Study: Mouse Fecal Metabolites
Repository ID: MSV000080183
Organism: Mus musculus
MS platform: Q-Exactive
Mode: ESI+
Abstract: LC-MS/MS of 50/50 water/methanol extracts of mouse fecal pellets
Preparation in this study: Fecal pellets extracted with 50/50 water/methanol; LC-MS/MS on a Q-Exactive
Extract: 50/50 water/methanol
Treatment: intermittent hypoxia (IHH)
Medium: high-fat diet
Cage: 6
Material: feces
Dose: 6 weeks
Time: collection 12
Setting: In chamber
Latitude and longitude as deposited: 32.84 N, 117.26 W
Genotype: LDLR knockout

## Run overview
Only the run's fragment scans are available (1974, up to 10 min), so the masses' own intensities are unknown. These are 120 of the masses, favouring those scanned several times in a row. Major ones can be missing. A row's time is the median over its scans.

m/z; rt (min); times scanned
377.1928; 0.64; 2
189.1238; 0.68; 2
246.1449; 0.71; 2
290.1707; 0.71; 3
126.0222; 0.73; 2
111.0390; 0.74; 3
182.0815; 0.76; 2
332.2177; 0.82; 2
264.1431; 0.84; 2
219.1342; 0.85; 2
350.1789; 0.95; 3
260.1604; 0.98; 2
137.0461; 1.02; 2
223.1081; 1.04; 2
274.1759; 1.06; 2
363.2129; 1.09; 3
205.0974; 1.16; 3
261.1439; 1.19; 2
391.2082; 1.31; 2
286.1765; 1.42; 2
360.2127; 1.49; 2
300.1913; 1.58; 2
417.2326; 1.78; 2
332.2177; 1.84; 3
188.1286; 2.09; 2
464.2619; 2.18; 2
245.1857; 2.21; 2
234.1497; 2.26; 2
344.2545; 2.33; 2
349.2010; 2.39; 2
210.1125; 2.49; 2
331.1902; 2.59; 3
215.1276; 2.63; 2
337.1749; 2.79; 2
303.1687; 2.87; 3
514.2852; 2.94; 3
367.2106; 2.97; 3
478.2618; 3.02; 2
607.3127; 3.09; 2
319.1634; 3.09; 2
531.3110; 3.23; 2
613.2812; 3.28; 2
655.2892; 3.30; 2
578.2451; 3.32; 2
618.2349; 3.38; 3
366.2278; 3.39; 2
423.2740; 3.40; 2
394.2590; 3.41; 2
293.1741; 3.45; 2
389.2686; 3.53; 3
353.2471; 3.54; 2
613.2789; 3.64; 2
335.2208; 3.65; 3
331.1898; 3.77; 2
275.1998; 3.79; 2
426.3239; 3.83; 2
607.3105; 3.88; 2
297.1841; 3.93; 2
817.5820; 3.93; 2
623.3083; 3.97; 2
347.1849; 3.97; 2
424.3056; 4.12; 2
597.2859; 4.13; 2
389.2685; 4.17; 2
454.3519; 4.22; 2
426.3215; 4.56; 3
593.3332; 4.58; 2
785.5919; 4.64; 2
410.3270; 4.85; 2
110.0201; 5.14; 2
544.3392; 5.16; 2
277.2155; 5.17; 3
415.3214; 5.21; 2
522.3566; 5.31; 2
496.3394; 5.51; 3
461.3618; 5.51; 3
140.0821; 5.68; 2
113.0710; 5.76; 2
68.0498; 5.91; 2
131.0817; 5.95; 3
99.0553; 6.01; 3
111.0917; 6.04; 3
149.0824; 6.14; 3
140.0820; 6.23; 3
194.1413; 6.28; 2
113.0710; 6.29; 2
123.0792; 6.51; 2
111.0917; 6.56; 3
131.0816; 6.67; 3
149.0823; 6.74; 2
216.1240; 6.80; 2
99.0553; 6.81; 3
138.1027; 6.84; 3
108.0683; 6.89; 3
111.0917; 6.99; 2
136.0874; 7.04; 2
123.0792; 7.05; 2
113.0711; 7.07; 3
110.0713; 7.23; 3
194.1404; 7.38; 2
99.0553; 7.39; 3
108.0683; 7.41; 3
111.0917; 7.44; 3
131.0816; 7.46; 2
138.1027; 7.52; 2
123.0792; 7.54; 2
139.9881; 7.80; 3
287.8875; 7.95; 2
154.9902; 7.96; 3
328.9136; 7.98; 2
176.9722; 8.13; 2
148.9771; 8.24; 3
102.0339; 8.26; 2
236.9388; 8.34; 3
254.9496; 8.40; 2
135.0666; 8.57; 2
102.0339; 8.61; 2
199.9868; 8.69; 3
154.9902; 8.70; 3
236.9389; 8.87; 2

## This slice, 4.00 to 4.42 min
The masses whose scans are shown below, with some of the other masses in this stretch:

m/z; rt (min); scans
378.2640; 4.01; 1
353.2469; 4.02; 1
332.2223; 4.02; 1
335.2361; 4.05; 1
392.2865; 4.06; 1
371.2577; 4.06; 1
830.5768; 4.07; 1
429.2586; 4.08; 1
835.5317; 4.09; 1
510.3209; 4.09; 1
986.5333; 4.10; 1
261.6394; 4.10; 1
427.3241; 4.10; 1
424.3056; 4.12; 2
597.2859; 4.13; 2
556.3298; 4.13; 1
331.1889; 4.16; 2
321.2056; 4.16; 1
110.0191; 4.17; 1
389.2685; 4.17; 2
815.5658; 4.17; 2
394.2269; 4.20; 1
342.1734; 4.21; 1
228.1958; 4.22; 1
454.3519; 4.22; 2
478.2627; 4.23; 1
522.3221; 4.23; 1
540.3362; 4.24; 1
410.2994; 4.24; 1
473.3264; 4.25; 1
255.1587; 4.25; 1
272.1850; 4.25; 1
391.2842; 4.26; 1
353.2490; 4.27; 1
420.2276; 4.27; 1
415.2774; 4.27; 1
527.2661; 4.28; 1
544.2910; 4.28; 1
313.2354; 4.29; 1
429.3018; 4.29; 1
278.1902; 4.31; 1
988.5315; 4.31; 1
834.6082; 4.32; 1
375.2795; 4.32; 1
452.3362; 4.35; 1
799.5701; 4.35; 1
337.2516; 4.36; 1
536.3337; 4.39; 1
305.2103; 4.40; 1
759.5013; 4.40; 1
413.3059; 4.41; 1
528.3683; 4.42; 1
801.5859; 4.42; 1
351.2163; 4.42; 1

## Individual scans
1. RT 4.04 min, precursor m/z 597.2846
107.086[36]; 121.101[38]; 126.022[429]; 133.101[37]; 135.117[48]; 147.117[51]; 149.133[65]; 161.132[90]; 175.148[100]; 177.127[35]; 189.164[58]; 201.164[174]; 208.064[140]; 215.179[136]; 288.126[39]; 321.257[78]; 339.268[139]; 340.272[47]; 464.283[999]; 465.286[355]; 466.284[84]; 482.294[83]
Taurochenodeoxycholic acid 3-sulfate, CC(CCC(=O)NCCS(=O)(=O)O)C1CCC2C3C(O)CC4CC(OS(=O)(=O)O)CCC4(C)C3CCC12C or a close isomer (C26H45NO9S2, [M+NH4]+).
Ranked candidates for C26H45NO9S2 [M+NH4]+: 0.38 Taurochenodeoxycholic acid 3-sulfate, CC(CCC(=O)NCCS(=O)(=O)O)C1CCC2C3C(O)CC4CC(OS(=O)(=O)O)CCC4(C)C3CCC12C; 0.12 Taurochenodeoxycholic acid 7-sulfate, CC(CCC(=O)NCCS(=O)(=O)O)C1CCC2C3C(OS(=O)(=O)O)CC4CC(O)CCC4(C)C3CCC12C; 0.09 taurodeoxycholic acid 3-sulfate, CC(CCC(=O)NCCS(=O)(=O)O)C1CCC2C3CCC4CC(OS(=O)(=O)O)CCC4(C)C3CC(O)C12C; 0.41 other
Peak formulas, by exact mass: 126.022 C2H8NO3S+; 135.117 C10H15+; 147.117 C11H15+; 149.133 C11H17+; 161.132 C12H17+; 175.148 C13H19+; 189.164 C14H21+; 201.164 C15H21+; 208.064 C7H14NO4S+; 215.179 C16H23+; 339.268 C24H35O+; 464.283 C22H42NO9+; 466.284 C22H44NO7S+; 482.294 C23H48NO5S2+

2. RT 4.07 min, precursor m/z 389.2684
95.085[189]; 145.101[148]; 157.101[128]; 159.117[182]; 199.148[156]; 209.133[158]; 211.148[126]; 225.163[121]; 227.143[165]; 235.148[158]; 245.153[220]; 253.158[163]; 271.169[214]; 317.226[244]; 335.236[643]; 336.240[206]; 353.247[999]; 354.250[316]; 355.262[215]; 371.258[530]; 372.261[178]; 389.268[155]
Ion formula C24H37O4+; adduct and structure open. Class: Steroids and steroid derivatives. Possibly formed in the source.
Peak formulas, by exact mass: 95.085 C7H11+; 145.101 C11H13+; 157.101 C12H13+; 159.117 C12H15+; 199.148 C15H19+; 209.133 C16H17+; 211.148 C16H19+; 225.163 C17H21+; 227.143 C16H19O+; 245.153 C16H21O2+; 271.169 C18H23O2+; 317.226 C24H29+; 335.236 C24H31O+; 353.247 C24H33O2+; 371.258 C24H35O3+; 389.268 precursor

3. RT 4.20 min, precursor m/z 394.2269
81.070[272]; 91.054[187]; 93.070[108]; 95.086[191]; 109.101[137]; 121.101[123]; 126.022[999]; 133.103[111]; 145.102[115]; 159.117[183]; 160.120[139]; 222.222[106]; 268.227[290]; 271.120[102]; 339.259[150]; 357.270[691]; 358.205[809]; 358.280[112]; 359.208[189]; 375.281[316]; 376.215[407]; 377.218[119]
Likely formula C18H35NO6S ([M+H]+, ion C18H36NO6S+). A better scan would help confirm this.
Ranked candidates for C18H35NO6S [M+H]+: 0.15 O=C(O)CCCCCCCCCCCCCCC(=O)NCCS(=O)(=O)O (in silico); 0.85 other
Peak formulas, by exact mass: 81.070 C6H9+; 91.054 C7H7+; 93.070 C7H9+; 95.086 C7H11+; 109.101 C8H13+; 121.101 C9H13+; 126.022 C2H8NO3S+; 145.102 C11H13+; 159.117 C12H15+; 222.222 C15H28N+; 268.227 C16H30NO2+; 271.120 C10H23O6S+; 358.205 C18H32NO4S+; 376.215 C18H34NO5S+

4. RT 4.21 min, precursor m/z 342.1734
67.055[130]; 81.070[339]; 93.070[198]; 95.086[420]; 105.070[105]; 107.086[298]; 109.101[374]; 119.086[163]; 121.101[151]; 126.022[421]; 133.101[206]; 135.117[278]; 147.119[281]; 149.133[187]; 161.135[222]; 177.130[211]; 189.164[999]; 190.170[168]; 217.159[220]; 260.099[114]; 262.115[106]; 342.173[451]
Best ion formula, uncertain: C17H28NO4S+.
Peak formulas, by exact mass: 67.055 C5H7+; 81.070 C6H9+; 93.070 C7H9+; 95.086 C7H11+; 105.070 C8H9+; 107.086 C8H11+; 109.101 C8H13+; 119.086 C9H11+; 121.101 C9H13+; 126.022 C2H8NO3S+; 133.101 C10H13+; 135.117 C10H15+; 149.133 C11H17+; 177.130 C9H21OS+; 189.164 C14H21+; 217.159 C15H21O+; 342.173 precursor

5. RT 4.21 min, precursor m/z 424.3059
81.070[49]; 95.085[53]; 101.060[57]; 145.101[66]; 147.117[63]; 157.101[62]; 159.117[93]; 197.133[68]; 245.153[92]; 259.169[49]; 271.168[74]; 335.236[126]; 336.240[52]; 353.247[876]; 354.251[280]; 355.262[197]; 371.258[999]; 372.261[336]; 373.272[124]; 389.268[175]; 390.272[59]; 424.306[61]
Likely 3-Dehydrocholic acid, CC(CCC(=O)O)C1CCC2C3C(O)CC4CC(=O)CCC4(C)C3CC(O)C12C or a close isomer (C24H38O5, [M+NH4]+).
Ranked candidates for C24H38O5 [M+NH4]+: 0.38 3-Dehydrocholic acid, CC(CCC(=O)O)C1CCC2C3C(O)CC4CC(=O)CCC4(C)C3CC(O)C12C; 0.62 other
Peak formulas, by exact mass: 81.070 C6H9+; 95.085 C7H11+; 101.060 C5H9O2+; 145.101 C11H13+; 147.117 C11H15+; 157.101 C12H13+; 159.117 C12H15+; 197.133 C15H17+; 335.236 C24H31O+; 353.247 C24H33O2+; 371.258 C24H35O3+; 389.268 C24H37O4+; 424.306 precursor

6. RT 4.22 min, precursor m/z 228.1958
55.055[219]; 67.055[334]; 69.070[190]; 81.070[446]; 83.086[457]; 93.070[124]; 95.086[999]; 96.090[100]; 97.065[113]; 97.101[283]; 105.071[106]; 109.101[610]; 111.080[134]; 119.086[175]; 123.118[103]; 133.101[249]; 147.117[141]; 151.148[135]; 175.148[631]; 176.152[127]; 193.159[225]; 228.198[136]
Ion formula C13H26NO2+; adduct and structure open. Class: Fatty Acyls.
Peak formulas, by exact mass: 55.055 C4H7+; 67.055 C5H7+; 69.070 C5H9+; 81.070 C6H9+; 83.086 C6H11+; 93.070 C7H9+; 95.086 C7H11+; 97.065 C6H9O+; 97.101 C7H13+; 109.101 C8H13+; 111.080 C7H11O+; 119.086 C9H11+; 133.101 C10H13+; 147.117 C11H15+; 151.148 C11H19+; 175.148 C13H19+; 193.159 C13H21O+; 228.198 precursor

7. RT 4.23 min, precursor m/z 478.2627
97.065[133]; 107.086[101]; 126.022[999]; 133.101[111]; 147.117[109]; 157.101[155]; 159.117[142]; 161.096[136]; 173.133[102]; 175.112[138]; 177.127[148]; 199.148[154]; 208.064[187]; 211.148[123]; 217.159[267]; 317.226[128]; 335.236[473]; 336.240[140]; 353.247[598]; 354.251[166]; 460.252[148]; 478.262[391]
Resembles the [M+H-2H2O]+ spectrum of taurohyocholic acid (CC(CCC(=O)NCCS(=O)(=O)O)C1CCC2C3C(O)C(O)C4CC(O)CCC4(C)C3CCC12C, m/z 480.2778); the precursor differs by -H2. 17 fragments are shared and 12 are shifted. That gives C26H40NO5S+. The link is tentative.
Peak formulas, by exact mass: 107.086 C8H11+; 126.022 C2H8NO3S+; 133.101 C10H13+; 147.117 C11H15+; 157.101 C12H13+; 159.117 C12H15+; 161.096 C11H13O+; 173.133 C13H17+; 175.112 C12H15O+; 177.127 C12H17O+; 199.148 C15H19+; 208.064 C7H14NO4S+; 211.148 C16H19+; 317.226 C24H29+; 335.236 C24H31O+; 353.247 C24H33O2+; 460.252 C26H38NO4S+; 478.262 precursor

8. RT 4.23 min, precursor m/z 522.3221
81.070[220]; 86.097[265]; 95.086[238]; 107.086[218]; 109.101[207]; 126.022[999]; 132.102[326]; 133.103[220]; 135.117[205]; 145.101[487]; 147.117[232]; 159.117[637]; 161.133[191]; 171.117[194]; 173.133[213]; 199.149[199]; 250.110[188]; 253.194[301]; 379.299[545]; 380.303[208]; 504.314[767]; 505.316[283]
Formula only (level 4): ion C29H48NO5S+; adduct uncertain.
Peak formulas, by exact mass: 81.070 C6H9+; 86.097 C5H12N+; 95.086 C7H11+; 107.086 C8H11+; 109.101 C8H13+; 126.022 C2H8NO3S+; 132.102 C6H14NO2+; 135.117 C10H15+; 145.101 C11H13+; 147.117 C11H15+; 159.117 C12H15+; 161.133 C12H17+; 171.117 C13H15+; 173.133 C13H17+; 199.149 C15H19+; 250.110 C10H20NO4S+; 253.194 C19H25+; 379.299 C27H39O+; 504.314 C29H46NO4S+

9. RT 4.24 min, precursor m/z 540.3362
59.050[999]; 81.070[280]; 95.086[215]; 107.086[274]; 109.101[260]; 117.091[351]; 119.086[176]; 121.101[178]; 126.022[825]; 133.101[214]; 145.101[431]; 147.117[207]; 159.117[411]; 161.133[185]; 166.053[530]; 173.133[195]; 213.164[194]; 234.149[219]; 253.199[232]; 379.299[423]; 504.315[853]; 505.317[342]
Best ion formula, uncertain: C29H50NO6S+. Class: Steroids and steroid derivatives.
Peak formulas, by exact mass: 59.050 C3H7O+; 81.070 C6H9+; 95.086 C7H11+; 107.086 C8H11+; 109.101 C8H13+; 117.091 C6H13O2+; 119.086 C9H11+; 121.101 C9H13+; 126.022 C2H8NO3S+; 133.101 C10H13+; 145.101 C11H13+; 147.117 C11H15+; 159.117 C12H15+; 161.133 C12H17+; 166.053 C5H12NO3S+; 173.133 C13H17+; 213.164 C16H21+; 234.149 C14H20NO2+; 253.199 C16H29S+; 379.299 C27H39O+; 504.315 C29H46NO4S+

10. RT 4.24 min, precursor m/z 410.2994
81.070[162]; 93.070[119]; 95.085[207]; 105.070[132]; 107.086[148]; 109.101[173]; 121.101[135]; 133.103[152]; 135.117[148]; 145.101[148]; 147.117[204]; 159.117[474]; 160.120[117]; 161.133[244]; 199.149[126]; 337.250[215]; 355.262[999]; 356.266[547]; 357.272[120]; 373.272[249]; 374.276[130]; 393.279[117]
Likely Muricholic acid, CC(CCC(=O)O)C1CCC2C3C(O)C(O)C4CC(O)CCC4(C)C3CCC12C or a close isomer (C24H40O5, [M+H]+). Class: Steroids and steroid derivatives. What was isolated is the M+1 isotope of that ion.

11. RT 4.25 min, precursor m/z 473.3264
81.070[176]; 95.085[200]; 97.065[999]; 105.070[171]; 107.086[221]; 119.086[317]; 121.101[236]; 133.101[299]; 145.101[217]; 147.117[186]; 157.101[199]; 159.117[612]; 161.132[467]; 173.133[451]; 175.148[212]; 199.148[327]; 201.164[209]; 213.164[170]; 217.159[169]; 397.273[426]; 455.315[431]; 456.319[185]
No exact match. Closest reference: Asiatic Acid, CC1CCC2(C(=O)O)CCC3(C)C(=CCC4C5(C)CC(O)C(O)C(C)(CO)C5CCC43C)C2C1C ([M+H-H2O]+ 471.3469), shifted by +1.9793 (+O -CH2). (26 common, 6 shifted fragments) That gives C29H45O5+. The scaffold is a hypothesis.
Peak formulas, by exact mass: 81.070 C6H9+; 95.085 C7H11+; 97.065 C6H9O+; 105.070 C8H9+; 107.086 C8H11+; 119.086 C9H11+; 121.101 C9H13+; 133.101 C10H13+; 145.101 C11H13+; 147.117 C11H15+; 157.101 C12H13+; 159.117 C12H15+; 161.132 C12H17+; 173.133 C13H17+; 175.148 C13H19+; 199.148 C15H19+; 201.164 C15H21+; 213.164 C16H21+; 217.159 C15H21O+; 455.315 C29H43O4+

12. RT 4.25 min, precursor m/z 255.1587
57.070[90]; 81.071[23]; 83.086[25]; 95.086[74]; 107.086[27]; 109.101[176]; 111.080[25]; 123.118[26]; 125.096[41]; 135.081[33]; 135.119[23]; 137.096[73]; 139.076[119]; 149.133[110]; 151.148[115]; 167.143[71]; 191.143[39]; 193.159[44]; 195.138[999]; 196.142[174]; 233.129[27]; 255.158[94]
Likely formula C14H22O4 ([M+H]+, ion C14H23O4+).
Peak formulas, by exact mass: 57.070 C4H9+; 95.086 C7H11+; 109.101 C8H13+; 125.096 C8H13O+; 137.096 C9H13O+; 139.076 C8H11O2+; 149.133 C11H17+; 151.148 C11H19+; 167.143 C11H19O+; 193.159 C13H21O+; 195.138 C12H19O2+; 255.158 precursor

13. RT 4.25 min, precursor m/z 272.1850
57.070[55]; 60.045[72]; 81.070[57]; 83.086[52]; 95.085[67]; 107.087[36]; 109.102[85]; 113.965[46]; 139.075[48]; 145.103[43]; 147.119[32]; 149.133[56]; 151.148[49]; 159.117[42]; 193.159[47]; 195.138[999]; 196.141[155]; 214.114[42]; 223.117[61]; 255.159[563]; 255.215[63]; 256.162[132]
Appears at about the same time as scan 12, and together they fit one molecule, C14H22O4, as [M+H]+ there and [M+NH4]+ here. That would make the ion C14H26NO4+.
Ranked candidates for C14H22O4 [M+NH4]+: 0.16 CCC1(C(C)C)OC(=O)C(=C(C)OC(C)=O)C1C; 0.06 CC(C)(C)CC(C)(C)C1=CC(=O)OC1CC(=O)O; 0.05 CCC1(CC)OC(=O)C(=C(C)OC(C)=O)C1(C)C; 0.73 other
Peak formulas, by exact mass: 57.070 C4H9+; 81.070 C6H9+; 83.086 C6H11+; 95.085 C7H11+; 139.075 C8H11O2+; 149.133 C11H17+; 151.148 C11H19+; 159.117 C12H15+; 193.159 C13H21O+; 195.138 C12H19O2+; 255.159 C14H23O4+

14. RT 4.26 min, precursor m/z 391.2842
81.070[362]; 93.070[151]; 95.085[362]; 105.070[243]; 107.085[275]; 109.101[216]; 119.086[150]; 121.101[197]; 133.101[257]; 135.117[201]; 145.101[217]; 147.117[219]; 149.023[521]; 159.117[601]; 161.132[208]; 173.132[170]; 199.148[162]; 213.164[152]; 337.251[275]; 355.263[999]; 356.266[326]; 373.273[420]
Ion formula C24H39O4+; adduct and structure open. Class: Steroids and steroid derivatives.
Peak formulas, by exact mass: 81.070 C6H9+; 93.070 C7H9+; 95.085 C7H11+; 105.070 C8H9+; 107.085 C8H11+; 109.101 C8H13+; 119.086 C9H11+; 121.101 C9H13+; 133.101 C10H13+; 135.117 C10H15+; 145.101 C11H13+; 147.117 C11H15+; 149.023 C8H5O3+; 159.117 C12H15+; 161.132 C12H17+; 173.132 C13H17+; 199.148 C15H19+; 213.164 C16H21+; 337.251 C24H33O+; 355.263 C24H35O2+; 373.273 C24H37O3+

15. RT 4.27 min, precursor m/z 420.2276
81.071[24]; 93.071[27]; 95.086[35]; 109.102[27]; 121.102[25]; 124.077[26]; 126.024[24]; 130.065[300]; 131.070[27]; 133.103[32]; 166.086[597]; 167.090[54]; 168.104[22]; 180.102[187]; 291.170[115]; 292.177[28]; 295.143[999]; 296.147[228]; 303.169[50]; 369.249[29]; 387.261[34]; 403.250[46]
Likely formula C25H29N3O3 ([M+H]+, ion C25H30N3O3+).
Peak formulas, by exact mass: 130.065 C9H8N+; 166.086 C9H12NO2+; 180.102 C10H14NO2+; 291.170 C16H23N2O3+; 295.143 C18H19N2O2+; 303.169 C17H23N2O3+

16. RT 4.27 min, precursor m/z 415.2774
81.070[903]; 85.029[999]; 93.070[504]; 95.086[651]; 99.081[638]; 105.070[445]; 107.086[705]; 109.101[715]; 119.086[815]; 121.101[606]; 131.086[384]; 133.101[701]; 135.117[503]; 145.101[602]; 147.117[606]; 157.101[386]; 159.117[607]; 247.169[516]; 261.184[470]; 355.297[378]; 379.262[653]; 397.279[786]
Fragments with one fitting formula: 159.117 C12H15+, 157.101 C12H13+, 147.117 C11H15+, 145.101 C11H13+, 135.117 C10H15+, 133.101 C10H13+, 131.086 C10H11+, 121.101 C9H13+, 119.086 C9H11+, 109.101 C8H13+, 107.086 C8H11+, 105.070 C8H9+, 95.086 C7H11+, 93.070 C7H9+, 85.029 C4H5O2+, 81.070 C6H9+.

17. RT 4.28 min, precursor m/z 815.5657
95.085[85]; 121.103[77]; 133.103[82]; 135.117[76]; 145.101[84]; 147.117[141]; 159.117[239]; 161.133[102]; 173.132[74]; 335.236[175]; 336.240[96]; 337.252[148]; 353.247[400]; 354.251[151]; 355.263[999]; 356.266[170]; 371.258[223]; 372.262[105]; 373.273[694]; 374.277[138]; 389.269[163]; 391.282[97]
Fragments with one fitting formula: 173.132 C13H17+, 161.133 C12H17+, 159.117 C12H15+, 147.117 C11H15+, 145.101 C11H13+, 135.117 C10H15+, 95.085 C7H11+.

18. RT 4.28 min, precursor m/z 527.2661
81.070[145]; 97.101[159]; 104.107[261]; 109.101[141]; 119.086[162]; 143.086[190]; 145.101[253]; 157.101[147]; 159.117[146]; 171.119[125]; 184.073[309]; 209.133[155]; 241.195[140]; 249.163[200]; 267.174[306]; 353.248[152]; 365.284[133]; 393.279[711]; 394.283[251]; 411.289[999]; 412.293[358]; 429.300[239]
Fragments with one fitting formula: 159.117 C12H15+, 157.101 C12H13+, 145.101 C11H13+, 143.086 C11H11+, 119.086 C9H11+, 109.101 C8H13+, 104.107 C5H14NO+, 97.101 C7H13+, 81.070 C6H9+. Commonly read as 104.107 (choline), though other structures fit.

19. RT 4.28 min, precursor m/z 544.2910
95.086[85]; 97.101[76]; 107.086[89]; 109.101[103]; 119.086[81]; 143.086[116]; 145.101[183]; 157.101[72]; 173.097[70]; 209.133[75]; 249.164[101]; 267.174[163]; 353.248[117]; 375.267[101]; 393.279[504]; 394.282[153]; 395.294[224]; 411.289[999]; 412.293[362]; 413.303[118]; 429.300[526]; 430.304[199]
Ion formula C27H46NO8S+; adduct and structure open.

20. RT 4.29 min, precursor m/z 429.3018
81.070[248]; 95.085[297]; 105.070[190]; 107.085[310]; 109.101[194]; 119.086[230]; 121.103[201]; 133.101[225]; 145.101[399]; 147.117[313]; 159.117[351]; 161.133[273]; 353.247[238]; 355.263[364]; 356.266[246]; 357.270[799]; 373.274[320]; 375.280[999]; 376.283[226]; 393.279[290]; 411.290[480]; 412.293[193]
Ion formula C27H41O4+; adduct and structure open. A better scan would help confirm this.
Peak formulas, by exact mass: 81.070 C6H9+; 95.085 C7H11+; 105.070 C8H9+; 107.085 C8H11+; 109.101 C8H13+; 119.086 C9H11+; 133.101 C10H13+; 145.101 C11H13+; 147.117 C11H15+; 159.117 C12H15+; 161.133 C12H17+; 353.247 C24H33O2+; 355.263 C24H35O2+; 373.274 C24H37O3+; 393.279 C27H37O2+; 411.290 C27H39O3+

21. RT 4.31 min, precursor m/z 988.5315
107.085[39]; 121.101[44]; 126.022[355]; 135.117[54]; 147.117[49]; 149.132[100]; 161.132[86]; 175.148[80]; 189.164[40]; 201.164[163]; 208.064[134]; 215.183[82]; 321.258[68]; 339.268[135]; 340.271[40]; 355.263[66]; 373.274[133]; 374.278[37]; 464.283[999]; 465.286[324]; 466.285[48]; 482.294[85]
Fragments with one fitting formula: 161.132 C12H17+, 149.132 C11H17+, 135.117 C10H15+.

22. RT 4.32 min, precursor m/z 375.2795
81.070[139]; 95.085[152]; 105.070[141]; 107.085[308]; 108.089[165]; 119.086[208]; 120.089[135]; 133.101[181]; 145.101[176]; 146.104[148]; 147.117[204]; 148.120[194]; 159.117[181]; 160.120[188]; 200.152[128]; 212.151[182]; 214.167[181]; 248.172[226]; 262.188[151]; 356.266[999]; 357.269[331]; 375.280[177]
Fragments with one fitting formula: 159.117 C12H15+, 147.117 C11H15+, 145.101 C11H13+, 133.101 C10H13+, 119.086 C9H11+, 107.085 C8H11+, 105.070 C8H9+, 95.085 C7H11+, 81.070 C6H9+.

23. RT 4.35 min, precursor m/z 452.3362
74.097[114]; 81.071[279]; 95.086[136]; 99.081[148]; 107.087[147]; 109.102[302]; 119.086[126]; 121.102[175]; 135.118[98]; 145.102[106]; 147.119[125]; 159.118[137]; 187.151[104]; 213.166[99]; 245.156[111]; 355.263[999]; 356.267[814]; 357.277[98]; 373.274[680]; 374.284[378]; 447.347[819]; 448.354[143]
Ion formula C26H46NO5+; adduct and structure open. A better scan would help confirm this.
Peak formulas, by exact mass: 81.071 C6H9+; 95.086 C7H11+; 99.081 C6H11O+; 107.087 C8H11+; 119.086 C9H11+; 121.102 C9H13+; 135.118 C10H15+; 145.102 C11H13+; 159.118 C12H15+; 355.263 C24H35O2+; 357.277 C24H37O2+; 373.274 C24H37O3+; 374.284 C24H38O3+•

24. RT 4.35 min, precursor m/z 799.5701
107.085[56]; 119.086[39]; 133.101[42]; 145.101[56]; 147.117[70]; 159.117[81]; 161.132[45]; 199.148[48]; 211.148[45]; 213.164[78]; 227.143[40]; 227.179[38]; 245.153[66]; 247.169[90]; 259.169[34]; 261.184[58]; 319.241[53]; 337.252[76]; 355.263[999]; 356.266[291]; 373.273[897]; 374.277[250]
Best ion formula, uncertain: C48H79O9+. Another ion of the same compound would help confirm this.
Peak formulas, by exact mass: 107.085 C8H11+; 133.101 C10H13+; 145.101 C11H13+; 147.117 C11H15+; 159.117 C12H15+; 161.132 C12H17+; 199.148 C15H19+; 211.148 C16H19+; 213.164 C16H21+; 227.143 C16H19O+; 245.153 C16H21O2+; 247.169 C16H23O2+; 261.184 C17H25O2+; 319.241 C24H31+; 337.252 C24H33O+; 355.263 C24H35O2+; 373.273 C24H37O3+

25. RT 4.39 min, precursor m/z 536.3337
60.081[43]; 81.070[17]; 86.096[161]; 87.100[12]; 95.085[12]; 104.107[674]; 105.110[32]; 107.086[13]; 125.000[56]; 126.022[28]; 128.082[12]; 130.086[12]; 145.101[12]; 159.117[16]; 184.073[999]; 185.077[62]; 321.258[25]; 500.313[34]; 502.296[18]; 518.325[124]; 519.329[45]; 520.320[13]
Tentatively the lipid LPC 18:2;O (C26H50NO8P, [M+H]+).
Peak formulas, by exact mass: 60.081 C3H10N+; 86.096 C5H12N+; 104.107 C5H14NO+; 125.000 C2H6O4P+; 184.073 C5H15NO4P+; 518.325 C26H49NO7P+

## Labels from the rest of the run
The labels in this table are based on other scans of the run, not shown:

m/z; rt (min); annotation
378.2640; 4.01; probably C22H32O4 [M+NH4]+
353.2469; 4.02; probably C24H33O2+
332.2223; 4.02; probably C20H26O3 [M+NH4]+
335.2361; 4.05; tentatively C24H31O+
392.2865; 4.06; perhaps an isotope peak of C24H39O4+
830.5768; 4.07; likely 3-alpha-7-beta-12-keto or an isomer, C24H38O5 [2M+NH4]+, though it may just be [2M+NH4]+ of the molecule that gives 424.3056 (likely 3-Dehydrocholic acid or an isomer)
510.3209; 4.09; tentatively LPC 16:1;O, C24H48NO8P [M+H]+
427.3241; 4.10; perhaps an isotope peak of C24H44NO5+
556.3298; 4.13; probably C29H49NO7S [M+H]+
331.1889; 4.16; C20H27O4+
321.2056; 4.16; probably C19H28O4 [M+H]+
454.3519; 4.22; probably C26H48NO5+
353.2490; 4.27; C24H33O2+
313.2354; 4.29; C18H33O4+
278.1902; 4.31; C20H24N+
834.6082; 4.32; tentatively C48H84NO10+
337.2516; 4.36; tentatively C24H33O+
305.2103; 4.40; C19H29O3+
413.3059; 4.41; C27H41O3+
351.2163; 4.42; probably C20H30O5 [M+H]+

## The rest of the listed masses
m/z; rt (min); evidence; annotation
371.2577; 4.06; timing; probably [M+H-2H2O]+ of the molecule that gives 424.3056 (likely 3-Dehydrocholic acid or an isomer)
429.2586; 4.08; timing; probably [M+Na]+ of the molecule that gives 424.3056 (likely 3-Dehydrocholic acid or an isomer)
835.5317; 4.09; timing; probably [2M+Na]+ of the molecule that gives 424.3056 (likely 3-Dehydrocholic acid or an isomer)
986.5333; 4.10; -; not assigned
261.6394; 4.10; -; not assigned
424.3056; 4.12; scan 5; likely 3-Dehydrocholic acid or an isomer, C24H38O5 [M+NH4]+
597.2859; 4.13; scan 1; Taurochenodeoxycholic acid 3-sulfate or an isomer, C26H45NO9S2 [M+NH4]+
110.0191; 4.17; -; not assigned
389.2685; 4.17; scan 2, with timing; probably [M+H-H2O]+ of the molecule that gives 424.3056 (likely 3-Dehydrocholic acid or an isomer)
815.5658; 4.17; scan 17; not assigned
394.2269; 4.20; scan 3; probably C18H35NO6S [M+H]+
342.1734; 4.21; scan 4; tentatively C17H28NO4S+
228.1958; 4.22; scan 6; C13H26NO2+
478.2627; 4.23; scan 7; C26H40NO5S+
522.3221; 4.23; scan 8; C29H48NO5S+
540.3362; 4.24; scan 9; tentatively C29H50NO6S+
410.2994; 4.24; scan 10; perhaps an isotope peak of C24H41O5+
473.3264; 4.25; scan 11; C29H45O5+
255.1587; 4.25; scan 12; probably C14H22O4 [M+H]+
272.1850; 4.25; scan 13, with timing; probably [M+NH4]+ of the molecule that gives 255.1587 (C14H22O4)
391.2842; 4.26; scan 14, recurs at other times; C24H39O4+ (perhaps background, or a peak's tail)
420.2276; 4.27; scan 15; probably C25H29N3O3 [M+H]+
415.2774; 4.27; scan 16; not assigned
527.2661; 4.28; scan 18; not assigned
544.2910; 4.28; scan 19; probably C27H46NO8S+
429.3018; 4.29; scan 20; probably C27H41O4+
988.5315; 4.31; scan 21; not assigned
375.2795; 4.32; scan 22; not assigned
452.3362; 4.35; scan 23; probably C26H46NO5+
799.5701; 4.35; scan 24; tentatively C48H79O9+
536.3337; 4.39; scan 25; tentatively LPC 18:2;O, C26H50NO8P [M+H]+
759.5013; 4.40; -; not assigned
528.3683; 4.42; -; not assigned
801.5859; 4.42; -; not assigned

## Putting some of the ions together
- At 4.12 min, 5 masses probably come from one molecule, likely 3-Dehydrocholic acid or an isomer (C24H38O5): 424.3056 [M+NH4]+, 429.2586 [M+Na]+, 389.2685 [M+H-H2O]+, 371.2577 [M+H-2H2O]+ and 835.5317 [2M+Na]+.
- At 4.25 min, 2 masses probably come from one molecule, C14H22O4: 255.1587 [M+H]+ and 272.1850 [M+NH4]+.